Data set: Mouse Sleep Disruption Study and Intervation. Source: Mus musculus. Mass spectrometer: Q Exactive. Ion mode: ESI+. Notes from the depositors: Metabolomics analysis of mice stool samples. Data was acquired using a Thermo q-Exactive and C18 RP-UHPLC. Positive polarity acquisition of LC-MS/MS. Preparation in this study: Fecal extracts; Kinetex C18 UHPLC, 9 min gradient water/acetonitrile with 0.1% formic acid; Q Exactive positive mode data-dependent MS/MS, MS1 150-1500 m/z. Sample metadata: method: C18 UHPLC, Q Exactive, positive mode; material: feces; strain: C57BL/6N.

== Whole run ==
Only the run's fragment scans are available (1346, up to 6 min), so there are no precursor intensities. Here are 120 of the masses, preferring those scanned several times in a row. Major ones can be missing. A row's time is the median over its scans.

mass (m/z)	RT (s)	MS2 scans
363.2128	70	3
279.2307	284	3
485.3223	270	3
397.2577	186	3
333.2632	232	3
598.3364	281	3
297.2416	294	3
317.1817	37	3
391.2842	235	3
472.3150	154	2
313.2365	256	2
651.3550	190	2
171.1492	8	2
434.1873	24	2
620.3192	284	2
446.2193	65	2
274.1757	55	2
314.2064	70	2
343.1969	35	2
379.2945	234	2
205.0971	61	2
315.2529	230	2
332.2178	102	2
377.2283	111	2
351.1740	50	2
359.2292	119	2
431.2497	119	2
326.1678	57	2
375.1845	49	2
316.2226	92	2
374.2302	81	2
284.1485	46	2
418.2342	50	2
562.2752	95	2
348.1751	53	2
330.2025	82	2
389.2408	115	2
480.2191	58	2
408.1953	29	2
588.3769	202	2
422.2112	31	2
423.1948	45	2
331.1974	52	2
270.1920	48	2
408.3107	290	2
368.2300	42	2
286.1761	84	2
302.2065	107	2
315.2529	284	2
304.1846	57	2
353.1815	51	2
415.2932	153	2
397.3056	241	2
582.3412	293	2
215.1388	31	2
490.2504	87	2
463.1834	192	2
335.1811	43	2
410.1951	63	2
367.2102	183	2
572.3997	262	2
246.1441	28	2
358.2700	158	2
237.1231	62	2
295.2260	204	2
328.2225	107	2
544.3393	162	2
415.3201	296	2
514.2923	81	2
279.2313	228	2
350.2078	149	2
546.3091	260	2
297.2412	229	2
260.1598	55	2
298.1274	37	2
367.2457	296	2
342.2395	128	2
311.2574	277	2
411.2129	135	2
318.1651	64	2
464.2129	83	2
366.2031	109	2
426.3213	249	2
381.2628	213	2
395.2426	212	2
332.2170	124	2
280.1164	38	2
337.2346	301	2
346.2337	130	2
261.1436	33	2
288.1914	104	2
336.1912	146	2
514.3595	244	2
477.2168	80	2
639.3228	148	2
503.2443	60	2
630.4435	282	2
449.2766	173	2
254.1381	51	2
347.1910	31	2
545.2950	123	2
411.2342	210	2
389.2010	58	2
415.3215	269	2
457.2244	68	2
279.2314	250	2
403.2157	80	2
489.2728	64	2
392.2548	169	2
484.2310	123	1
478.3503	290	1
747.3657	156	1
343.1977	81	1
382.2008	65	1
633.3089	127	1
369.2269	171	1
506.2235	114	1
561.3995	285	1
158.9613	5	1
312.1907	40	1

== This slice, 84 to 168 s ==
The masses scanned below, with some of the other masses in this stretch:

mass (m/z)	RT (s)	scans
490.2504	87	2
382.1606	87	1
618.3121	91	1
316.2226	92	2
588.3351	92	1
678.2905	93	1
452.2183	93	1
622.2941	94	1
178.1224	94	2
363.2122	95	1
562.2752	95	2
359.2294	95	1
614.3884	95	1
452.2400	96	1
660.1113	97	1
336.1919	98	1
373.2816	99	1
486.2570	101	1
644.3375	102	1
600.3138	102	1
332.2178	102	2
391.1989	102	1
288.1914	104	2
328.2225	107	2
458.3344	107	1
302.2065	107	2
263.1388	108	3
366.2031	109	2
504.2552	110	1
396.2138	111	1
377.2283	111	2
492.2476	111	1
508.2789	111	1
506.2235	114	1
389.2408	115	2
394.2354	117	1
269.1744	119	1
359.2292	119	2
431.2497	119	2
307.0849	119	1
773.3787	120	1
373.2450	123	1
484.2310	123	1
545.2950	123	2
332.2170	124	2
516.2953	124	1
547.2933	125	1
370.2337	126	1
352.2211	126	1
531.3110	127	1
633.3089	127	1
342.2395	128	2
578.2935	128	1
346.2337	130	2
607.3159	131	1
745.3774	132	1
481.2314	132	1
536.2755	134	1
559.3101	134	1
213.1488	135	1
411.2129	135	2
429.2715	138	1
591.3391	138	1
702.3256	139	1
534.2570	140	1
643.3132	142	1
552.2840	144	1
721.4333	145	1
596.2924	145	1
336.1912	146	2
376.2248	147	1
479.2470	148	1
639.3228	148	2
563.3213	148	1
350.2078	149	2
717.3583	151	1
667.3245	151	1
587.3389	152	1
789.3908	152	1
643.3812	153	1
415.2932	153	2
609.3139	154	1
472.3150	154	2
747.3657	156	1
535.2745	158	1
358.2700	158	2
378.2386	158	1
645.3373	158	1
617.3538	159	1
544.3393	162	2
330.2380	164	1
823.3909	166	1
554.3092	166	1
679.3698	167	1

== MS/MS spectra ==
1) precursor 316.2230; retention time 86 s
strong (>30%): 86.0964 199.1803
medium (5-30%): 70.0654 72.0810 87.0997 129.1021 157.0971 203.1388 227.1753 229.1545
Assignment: Likely formula C15H29N3O4 ([M+H]+, ion C15H30N3O4+).
Peaks: m/z 229.1545 C11H21N2O3+; m/z 227.1753 C12H23N2O2+; m/z 203.1388 C9H19N2O3+; m/z 199.1803 C11H23N2O+; m/z 157.0971 C7H13N2O2+; m/z 86.0964 C5H12N+; m/z 72.0810 C4H10N+; m/z 70.0654 C4H8N+

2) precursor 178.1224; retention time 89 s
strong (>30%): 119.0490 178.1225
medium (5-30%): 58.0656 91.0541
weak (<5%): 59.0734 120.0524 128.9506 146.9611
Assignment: Ion formula C11H16NO+; adduct and structure open.
Peaks: m/z 178.1225 C11H16NO+ precursor; m/z 119.0490 C8H7O+; m/z 91.0541 C7H7+; m/z 58.0656 C3H8N+
Chance of each structure for C11H16NO [M]+: (3-formylphenyl)methyl-trimethylazanium, C[N+](C)(C)Cc1cccc(C=O)c1, p=34%; (2-formylphenyl)methyl-trimethylazanium, C[N+](C)(C)Cc1ccccc1C=O, p=27%; trimethyl(phenacyl)azanium, C[N+](C)(C)CC(=O)c1ccccc1, p=16%; (4-formylphenyl)methyl-trimethylazanium, C[N+](C)(C)Cc1ccc(C=O)cc1, p=4%; something else, p=19%

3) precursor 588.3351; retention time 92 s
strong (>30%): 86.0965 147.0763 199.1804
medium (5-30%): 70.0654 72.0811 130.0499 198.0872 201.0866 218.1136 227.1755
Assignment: Likely formula C25H45N7O9 ([M+H]+, ion C25H46N7O9+).
Peaks: m/z 227.1755 C12H23N2O2+; m/z 218.1136 C8H16N3O4+; m/z 201.0866 C8H13N2O4+; m/z 199.1804 C11H23N2O+; m/z 198.0872 C8H12N3O3+; m/z 147.0763 C5H11N2O3+; m/z 130.0499 C5H8NO3+; m/z 86.0965 C5H12N+; m/z 72.0811 C4H10N+; m/z 70.0654 C4H8N+

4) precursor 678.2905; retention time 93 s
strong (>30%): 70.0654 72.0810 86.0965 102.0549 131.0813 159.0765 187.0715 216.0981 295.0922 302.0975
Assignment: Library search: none. No confident formula. Small ions: 159.0765 C6H11N2O3+, 131.0813 C5H11N2O2+, 102.0549 C4H8NO2+, 86.0965 C5H12N+, 72.0810 C4H10N+, 70.0654 C4H8N+. Possible markers: 86.0965 (leucine or isoleucine immonium), 70.0654 (proline immonium).

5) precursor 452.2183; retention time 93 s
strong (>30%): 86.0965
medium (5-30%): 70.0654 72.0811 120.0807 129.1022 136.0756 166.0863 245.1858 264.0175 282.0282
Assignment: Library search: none. Candidate ion formulas, none certain: C25H30N3O5+, score 0.17. Small ions: 86.0965 C5H12N+, 72.0811 C4H10N+, 70.0654 C4H8N+. Possible markers: 86.0965 (leucine or isoleucine immonium).

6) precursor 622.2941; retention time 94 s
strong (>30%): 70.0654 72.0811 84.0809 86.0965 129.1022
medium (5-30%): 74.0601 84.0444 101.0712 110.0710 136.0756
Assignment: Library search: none. Candidate ion formulas, none certain: C34H44N3O6S+, score 0.11. Small ions: 110.0710 C5H8N3+, 101.0712 C4H9N2O+, 86.0965 C5H12N+, 84.0809 C5H10N+, 84.0444 C4H6NO+, 74.0601 C3H8NO+, 72.0811 C4H10N+, 70.0654 C4H8N+. Possible markers: 110.0710 (histidine immonium), 86.0965 (leucine or isoleucine immonium), 84.0809 (lysine or pipecolate immonium).

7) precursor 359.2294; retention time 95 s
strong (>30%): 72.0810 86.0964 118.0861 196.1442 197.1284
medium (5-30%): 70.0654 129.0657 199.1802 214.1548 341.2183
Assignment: Likely formula C16H30N4O5 ([M+H]+, ion C16H31N4O5+).
Peaks: m/z 341.2183 C16H29N4O4+; m/z 214.1548 C10H20N3O2+; m/z 199.1802 C11H23N2O+; m/z 197.1284 C10H17N2O2+; m/z 196.1442 C10H18N3O+; m/z 129.0657 C5H9N2O2+; m/z 118.0861 C5H12NO2+; m/z 86.0964 C5H12N+; m/z 72.0810 C4H10N+; m/z 70.0654 C4H8N+
Chance of each structure for C16H30N4O5 [M+H]+: Gln-Leu-Val, CC(C)CC(NC(=O)C(N)CCC(N)=O)C(=O)NC(C(=O)O)C(C)C, p=12%; Gln-Ile-Val, CCC(C)C(NC(=O)C(N)CCC(N)=O)C(=O)NC(C(=O)O)C(C)C, p=8%; something else, p=80%

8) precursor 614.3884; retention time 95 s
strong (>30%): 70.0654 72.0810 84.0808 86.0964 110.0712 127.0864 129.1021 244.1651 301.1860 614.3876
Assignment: Likely formula C28H51N7O8 ([M+H]+, ion C28H52N7O8+). Likely class: Polypeptides.
Peaks: m/z 614.3876 C28H52N7O8+ precursor; m/z 301.1860 C13H25N4O4+; m/z 244.1651 C11H22N3O3+; m/z 127.0864 C6H11N2O+; m/z 110.0712 C5H8N3+; m/z 86.0964 C5H12N+; m/z 84.0808 C5H10N+; m/z 72.0810 C4H10N+; m/z 70.0654 C4H8N+
Chance of each structure for C28H51N7O8 [M+H]+: CC(C)CC(NC(=O)C(NC(=O)C(N)C(C)C)C(C)O)C(=O)NCC(=O)N1CCCC1C(=O)NC(CCCCN)C(=O)O (in silico), p=14%; something else, p=86%

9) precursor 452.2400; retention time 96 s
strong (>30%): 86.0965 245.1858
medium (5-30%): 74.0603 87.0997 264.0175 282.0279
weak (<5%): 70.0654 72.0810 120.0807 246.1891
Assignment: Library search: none. No confident formula. Small ions: 86.0965 C5H12N+, 74.0603 C3H8NO+. Possible markers: 86.0965 (leucine or isoleucine immonium).

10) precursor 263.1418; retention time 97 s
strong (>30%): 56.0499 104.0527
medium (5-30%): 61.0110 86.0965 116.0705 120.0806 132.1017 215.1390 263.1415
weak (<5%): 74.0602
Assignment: Ion formula C11H23N2O3S+; adduct and structure open.
Peaks: m/z 263.1415 C11H23N2O3S+ precursor; m/z 215.1390 C10H19N2O3+; m/z 132.1017 C6H14NO2+; m/z 116.0705 C5H10NO2+; m/z 104.0527 C4H10NS+; m/z 86.0965 C5H12N+; m/z 74.0602 C3H8NO+; m/z 61.0110 C2H5S+; m/z 56.0499 C3H6N+

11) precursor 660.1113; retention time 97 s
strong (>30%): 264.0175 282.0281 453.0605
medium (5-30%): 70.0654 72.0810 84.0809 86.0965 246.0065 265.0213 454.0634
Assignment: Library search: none. No confident formula. Small ions: 86.0965 C5H12N+, 84.0809 C5H10N+, 72.0810 C4H10N+, 70.0654 C4H8N+. Possible markers: 86.0965 (leucine or isoleucine immonium), 70.0654 (proline immonium).

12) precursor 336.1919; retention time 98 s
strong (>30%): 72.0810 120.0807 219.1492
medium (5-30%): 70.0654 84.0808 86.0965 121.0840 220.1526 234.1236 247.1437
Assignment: Likely formula C17H25N3O4 ([M+H]+, ion C17H26N3O4+).
Peaks: m/z 247.1437 C14H19N2O2+; m/z 234.1236 C12H16N3O2+; m/z 219.1492 C13H19N2O+; m/z 86.0965 C5H12N+; m/z 84.0808 C5H10N+; m/z 72.0810 C4H10N+; m/z 70.0654 C4H8N+
Chance of each structure for C17H25N3O4 [M+H]+: Phe-Val-Ala, CC(NC(=O)C(NC(=O)C(N)Cc1ccccc1)C(C)C)C(=O)O, p=45%; Phe-Ala-Val, CC(NC(=O)C(N)Cc1ccccc1)C(=O)NC(C(=O)O)C(C)C, p=8%; something else, p=47%

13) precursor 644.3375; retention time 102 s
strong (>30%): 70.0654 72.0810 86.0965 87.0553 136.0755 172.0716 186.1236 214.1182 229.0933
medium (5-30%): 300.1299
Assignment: Ion formula probably C26H46N9O10+. This scan alone may not settle the call.
Peaks: m/z 214.1182 C9H16N3O3+; m/z 186.1236 C8H16N3O2+; m/z 172.0716 C6H10N3O3+; m/z 87.0553 C3H7N2O+; m/z 86.0965 C5H12N+; m/z 72.0810 C4H10N+; m/z 70.0654 C4H8N+

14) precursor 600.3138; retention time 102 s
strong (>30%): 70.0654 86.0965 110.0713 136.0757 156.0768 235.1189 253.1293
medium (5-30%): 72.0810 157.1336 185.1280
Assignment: Likely formula C29H41N7O7 ([M+H]+, ion C29H42N7O7+).
Peaks: m/z 235.1189 C11H15N4O2+; m/z 185.1280 C9H17N2O2+; m/z 157.1336 C8H17N2O+; m/z 156.0768 C6H10N3O2+; m/z 110.0713 C5H8N3+; m/z 86.0965 C5H12N+; m/z 72.0810 C4H10N+; m/z 70.0654 C4H8N+

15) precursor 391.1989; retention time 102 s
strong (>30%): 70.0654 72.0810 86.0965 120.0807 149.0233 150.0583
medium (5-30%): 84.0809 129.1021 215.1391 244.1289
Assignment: Likely formula C19H26N4O5 ([M+H]+, ion C19H27N4O5+).
Peaks: m/z 244.1289 C10H18N3O4+; m/z 215.1391 C10H19N2O3+; m/z 149.0233 C8H5O3+; m/z 86.0965 C5H12N+; m/z 84.0809 C5H10N+; m/z 72.0810 C4H10N+; m/z 70.0654 C4H8N+
Chance of each structure for C19H26N4O5 [M+H]+: Pro-Phe-Gln, NC(=O)CCC(NC(=O)C(Cc1ccccc1)NC(=O)C1CCCN1)C(=O)O, p=7%; Pro-Gln-Phe, NC(=O)CCC(NC(=O)C1CCCN1)C(=O)NC(Cc1ccccc1)C(=O)O, p=6%; something else, p=87%

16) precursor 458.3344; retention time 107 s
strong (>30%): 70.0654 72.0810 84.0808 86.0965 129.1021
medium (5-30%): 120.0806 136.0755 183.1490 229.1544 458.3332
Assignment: Likely formula C22H43N5O5 ([M+H]+, ion C22H44N5O5+).
Peaks: m/z 458.3332 C22H44N5O5+ precursor; m/z 229.1544 C11H21N2O3+; m/z 183.1490 C10H19N2O+; m/z 86.0965 C5H12N+; m/z 84.0808 C5H10N+; m/z 72.0810 C4H10N+; m/z 70.0654 C4H8N+
Chance of each structure for C22H43N5O5 [M+H]+: CC(C)CC(NC(=O)C(NC(=O)C(NC(=O)C(N)CCCCN)C(C)C)C(C)C)C(=O)O (in silico), p=6%; CCC(C)C(NC(=O)C(NC(=O)C(NC(=O)C(N)CCCCN)C(C)C)C(C)C)C(=O)O (in silico), p=5%; something else, p=89%

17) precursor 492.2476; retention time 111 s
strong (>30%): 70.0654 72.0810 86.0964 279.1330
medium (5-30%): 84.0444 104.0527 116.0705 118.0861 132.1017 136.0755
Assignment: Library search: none. No confident formula. Small ions: 132.1017 C6H14NO2+, 118.0861 C5H12NO2+, 116.0705 C5H10NO2+, 86.0964 C5H12N+, 84.0444 C4H6NO+, 72.0810 C4H10N+, 70.0654 C4H8N+. Possible markers: 86.0964 (leucine or isoleucine immonium), 84.0444 (glutamate or glutamine fragment), 70.0654 (proline immonium).

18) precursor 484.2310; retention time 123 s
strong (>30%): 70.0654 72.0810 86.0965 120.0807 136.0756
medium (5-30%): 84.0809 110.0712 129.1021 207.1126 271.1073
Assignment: Ion formula probably C27H34NO7+. This spectrum alone may not be enough to confirm it.
Peaks: m/z 86.0965 C5H12N+; m/z 84.0809 C5H10N+; m/z 72.0810 C4H10N+; m/z 70.0654 C4H8N+

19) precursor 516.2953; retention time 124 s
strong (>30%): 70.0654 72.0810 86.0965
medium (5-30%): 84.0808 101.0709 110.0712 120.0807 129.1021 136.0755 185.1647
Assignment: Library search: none. No confident formula. Small ions: 110.0712 C5H8N3+, 101.0709 C4H9N2O+, 86.0965 C5H12N+, 84.0808 C5H10N+, 72.0810 C4H10N+, 70.0654 C4H8N+. Possible markers: 86.0965 (leucine or isoleucine immonium), 84.0808 (lysine or pipecolate immonium), 70.0654 (proline immonium).

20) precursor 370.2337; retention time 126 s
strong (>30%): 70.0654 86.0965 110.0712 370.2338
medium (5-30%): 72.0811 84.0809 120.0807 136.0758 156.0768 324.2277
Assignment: Ion C18H32N3O5+; neutral C18H31N3O5, RDBE 5; structure open.
Peaks: m/z 370.2338 C18H32N3O5+ precursor; m/z 324.2277 C17H30N3O3+; m/z 156.0768 C6H10N3O2+; m/z 110.0712 C5H8N3+; m/z 86.0965 C5H12N+; m/z 84.0809 C5H10N+; m/z 72.0811 C4H10N+; m/z 70.0654 C4H8N+

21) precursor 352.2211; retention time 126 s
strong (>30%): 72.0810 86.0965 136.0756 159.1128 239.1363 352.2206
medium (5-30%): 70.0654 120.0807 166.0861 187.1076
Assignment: Likely formula C16H31N3O4 ([M+Na]+, ion C16H31N3NaO4+).
Peaks: m/z 352.2206 C16H31N3NaO4+ precursor; m/z 239.1363 C10H20N2NaO3+; m/z 187.1076 C8H15N2O3+; m/z 166.0861 C9H12NO2+; m/z 159.1128 C7H15N2O2+; m/z 86.0965 C5H12N+; m/z 72.0810 C4H10N+; m/z 70.0654 C4H8N+

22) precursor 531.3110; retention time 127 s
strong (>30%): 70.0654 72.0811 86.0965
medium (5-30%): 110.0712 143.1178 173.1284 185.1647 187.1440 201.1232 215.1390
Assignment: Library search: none. No confident formula. Small ions: 143.1178 C7H15N2O+, 110.0712 C5H8N3+, 86.0965 C5H12N+, 72.0811 C4H10N+, 70.0654 C4H8N+. Possible markers: 110.0712 (histidine immonium), 86.0965 (leucine or isoleucine immonium), 70.0654 (proline immonium).

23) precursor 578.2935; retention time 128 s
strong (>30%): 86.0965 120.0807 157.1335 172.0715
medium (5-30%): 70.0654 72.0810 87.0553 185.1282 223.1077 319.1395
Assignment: Likely formula C26H39N7O8 ([M+H]+, ion C26H40N7O8+). Likely class: Polypeptides.
Peaks: m/z 223.1077 C11H15N2O3+; m/z 185.1282 C9H17N2O2+; m/z 172.0715 C6H10N3O3+; m/z 157.1335 C8H17N2O+; m/z 87.0553 C3H7N2O+; m/z 86.0965 C5H12N+; m/z 72.0810 C4H10N+; m/z 70.0654 C4H8N+

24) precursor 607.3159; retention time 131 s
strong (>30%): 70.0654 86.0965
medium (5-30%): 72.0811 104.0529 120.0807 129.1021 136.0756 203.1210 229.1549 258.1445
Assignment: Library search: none. No confident formula. Small ions: 86.0965 C5H12N+, 72.0811 C4H10N+, 70.0654 C4H8N+. Possible markers: 86.0965 (leucine or isoleucine immonium), 70.0654 (proline immonium).

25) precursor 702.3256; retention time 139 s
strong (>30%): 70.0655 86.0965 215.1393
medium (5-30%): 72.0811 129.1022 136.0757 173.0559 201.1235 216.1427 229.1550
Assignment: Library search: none. Candidate ion formulas, none certain: C39H43F3N5O4+, score 0.50. Small ions: 173.0559 C6H9N2O4+, 86.0965 C5H12N+, 72.0811 C4H10N+, 70.0655 C4H8N+. Possible markers: 86.0965 (leucine or isoleucine immonium), 70.0655 (proline immonium).

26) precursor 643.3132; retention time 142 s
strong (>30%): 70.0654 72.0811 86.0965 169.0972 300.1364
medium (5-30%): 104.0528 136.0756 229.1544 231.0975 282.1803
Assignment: Ion formula probably C28H47N6O9S+.
Peaks: m/z 282.1803 C14H24N3O3+; m/z 231.0975 C9H15N2O5+; m/z 229.1544 C11H21N2O3+; m/z 169.0972 C8H13N2O2+; m/z 104.0528 C4H10NS+; m/z 86.0965 C5H12N+; m/z 72.0811 C4H10N+; m/z 70.0654 C4H8N+

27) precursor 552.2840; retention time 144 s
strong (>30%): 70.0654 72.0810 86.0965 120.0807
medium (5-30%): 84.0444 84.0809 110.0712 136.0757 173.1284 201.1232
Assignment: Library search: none. No confident formula. Small ions: 173.1284 C8H17N2O2+, 110.0712 C5H8N3+, 86.0965 C5H12N+, 84.0809 C5H10N+, 84.0444 C4H6NO+, 72.0810 C4H10N+, 70.0654 C4H8N+. Possible markers: 110.0712 (histidine immonium), 86.0965 (leucine or isoleucine immonium), 70.0654 (proline immonium).

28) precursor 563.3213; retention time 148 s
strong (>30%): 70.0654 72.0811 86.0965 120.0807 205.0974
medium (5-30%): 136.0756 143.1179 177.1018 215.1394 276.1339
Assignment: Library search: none. No confident formula. Small ions: 143.1179 C7H15N2O+, 86.0965 C5H12N+, 72.0811 C4H10N+, 70.0654 C4H8N+. Possible markers: 86.0965 (leucine or isoleucine immonium), 70.0654 (proline immonium).

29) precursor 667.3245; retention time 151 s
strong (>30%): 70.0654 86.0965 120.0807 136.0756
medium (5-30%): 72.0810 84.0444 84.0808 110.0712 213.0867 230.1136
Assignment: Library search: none. No confident formula. Small ions: 110.0712 C5H8N3+, 86.0965 C5H12N+, 84.0808 C5H10N+, 84.0444 C4H6NO+, 72.0810 C4H10N+, 70.0654 C4H8N+. Possible markers: 110.0712 (histidine immonium), 86.0965 (leucine or isoleucine immonium), 70.0654 (proline immonium).

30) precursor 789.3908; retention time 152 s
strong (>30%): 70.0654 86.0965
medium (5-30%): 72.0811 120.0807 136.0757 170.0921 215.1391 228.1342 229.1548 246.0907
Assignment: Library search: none. No confident formula. Small ions: 170.0921 C7H12N3O2+, 86.0965 C5H12N+, 72.0811 C4H10N+, 70.0654 C4H8N+. Possible markers: 86.0965 (leucine or isoleucine immonium), 70.0654 (proline immonium).

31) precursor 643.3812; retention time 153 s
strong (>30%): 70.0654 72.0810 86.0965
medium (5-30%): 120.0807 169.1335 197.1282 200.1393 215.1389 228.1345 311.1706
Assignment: Ion formula probably C29H52N7O9+. What was isolated is the M+1 isotope of that ion.

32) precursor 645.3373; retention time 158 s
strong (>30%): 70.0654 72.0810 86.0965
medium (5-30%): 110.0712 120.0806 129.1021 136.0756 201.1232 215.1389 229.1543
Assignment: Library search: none. No confident formula. Small ions: 110.0712 C5H8N3+, 86.0965 C5H12N+, 72.0810 C4H10N+, 70.0654 C4H8N+. Possible markers: 110.0712 (histidine immonium), 86.0965 (leucine or isoleucine immonium), 70.0654 (proline immonium).

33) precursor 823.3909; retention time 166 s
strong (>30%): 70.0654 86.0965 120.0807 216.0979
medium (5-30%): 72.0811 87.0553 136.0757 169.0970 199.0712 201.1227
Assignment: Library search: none. No confident formula. Small ions: 87.0553 C3H7N2O+, 86.0965 C5H12N+, 72.0811 C4H10N+, 70.0654 C4H8N+. Possible markers: 86.0965 (leucine or isoleucine immonium), 70.0654 (proline immonium).

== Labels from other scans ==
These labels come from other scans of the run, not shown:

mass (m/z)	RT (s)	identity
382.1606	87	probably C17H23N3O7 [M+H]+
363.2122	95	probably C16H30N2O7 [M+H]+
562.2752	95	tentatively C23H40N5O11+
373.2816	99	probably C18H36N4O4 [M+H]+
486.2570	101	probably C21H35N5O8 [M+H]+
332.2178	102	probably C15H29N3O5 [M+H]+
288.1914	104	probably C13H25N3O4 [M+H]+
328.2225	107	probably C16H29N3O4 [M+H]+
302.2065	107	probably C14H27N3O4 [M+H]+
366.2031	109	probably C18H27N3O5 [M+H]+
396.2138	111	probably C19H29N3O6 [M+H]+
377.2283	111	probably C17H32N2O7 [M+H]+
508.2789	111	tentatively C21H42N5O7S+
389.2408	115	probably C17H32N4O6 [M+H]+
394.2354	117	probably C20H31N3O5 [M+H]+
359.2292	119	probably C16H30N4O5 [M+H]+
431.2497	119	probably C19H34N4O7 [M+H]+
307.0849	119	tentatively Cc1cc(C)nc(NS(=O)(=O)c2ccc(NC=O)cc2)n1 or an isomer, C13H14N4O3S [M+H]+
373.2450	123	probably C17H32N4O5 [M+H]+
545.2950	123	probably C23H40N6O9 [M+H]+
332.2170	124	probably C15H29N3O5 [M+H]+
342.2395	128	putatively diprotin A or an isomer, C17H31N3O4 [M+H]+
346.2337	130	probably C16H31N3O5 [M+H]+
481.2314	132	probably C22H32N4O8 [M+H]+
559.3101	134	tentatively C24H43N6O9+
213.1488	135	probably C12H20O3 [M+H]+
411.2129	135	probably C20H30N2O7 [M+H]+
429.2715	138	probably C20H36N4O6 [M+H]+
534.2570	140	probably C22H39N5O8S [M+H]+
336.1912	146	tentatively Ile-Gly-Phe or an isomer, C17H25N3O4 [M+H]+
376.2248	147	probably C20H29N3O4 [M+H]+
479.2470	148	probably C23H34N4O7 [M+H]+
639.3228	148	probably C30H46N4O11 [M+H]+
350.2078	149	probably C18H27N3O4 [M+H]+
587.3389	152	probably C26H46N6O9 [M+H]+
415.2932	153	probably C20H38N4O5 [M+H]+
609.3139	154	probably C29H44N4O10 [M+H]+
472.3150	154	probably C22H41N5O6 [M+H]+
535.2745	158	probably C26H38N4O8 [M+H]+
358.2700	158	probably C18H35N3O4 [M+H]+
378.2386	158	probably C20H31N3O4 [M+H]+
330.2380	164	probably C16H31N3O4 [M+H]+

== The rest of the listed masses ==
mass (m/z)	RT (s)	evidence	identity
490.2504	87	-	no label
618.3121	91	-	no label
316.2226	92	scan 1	probably C15H29N3O4 [M+H]+
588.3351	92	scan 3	probably C25H45N7O9 [M+H]+
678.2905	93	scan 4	no label
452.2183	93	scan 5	no label
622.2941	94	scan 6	no label
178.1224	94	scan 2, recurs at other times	C11H16NO+ (perhaps background, or a peak's tail)
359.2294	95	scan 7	probably C16H30N4O5 [M+H]+
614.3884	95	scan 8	probably C28H51N7O8 [M+H]+
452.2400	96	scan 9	no label
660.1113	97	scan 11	no label
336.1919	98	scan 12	probably C17H25N3O4 [M+H]+
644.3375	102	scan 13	tentatively C26H46N9O10+
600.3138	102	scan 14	probably C29H41N7O7 [M+H]+
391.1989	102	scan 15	probably C19H26N4O5 [M+H]+
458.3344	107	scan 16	probably C22H43N5O5 [M+H]+
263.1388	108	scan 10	C11H23N2O3S+
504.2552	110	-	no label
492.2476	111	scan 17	no label
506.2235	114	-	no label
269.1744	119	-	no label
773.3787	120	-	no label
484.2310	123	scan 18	tentatively C27H34NO7+
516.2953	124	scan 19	no label
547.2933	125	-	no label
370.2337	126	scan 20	C18H32N3O5+
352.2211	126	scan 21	probably C16H31N3O4 [M+Na]+
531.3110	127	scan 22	no label
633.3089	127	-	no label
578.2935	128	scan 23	probably C26H39N7O8 [M+H]+
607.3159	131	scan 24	no label
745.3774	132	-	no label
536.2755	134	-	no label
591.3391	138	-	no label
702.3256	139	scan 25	no label
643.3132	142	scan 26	tentatively C28H47N6O9S+
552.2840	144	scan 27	no label
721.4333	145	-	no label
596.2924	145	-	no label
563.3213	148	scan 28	no label
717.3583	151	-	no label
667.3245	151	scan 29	no label
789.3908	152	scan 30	no label
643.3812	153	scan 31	perhaps an isotope peak of C29H52N7O9+
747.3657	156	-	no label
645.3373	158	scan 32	no label
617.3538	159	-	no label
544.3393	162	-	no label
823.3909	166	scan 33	no label
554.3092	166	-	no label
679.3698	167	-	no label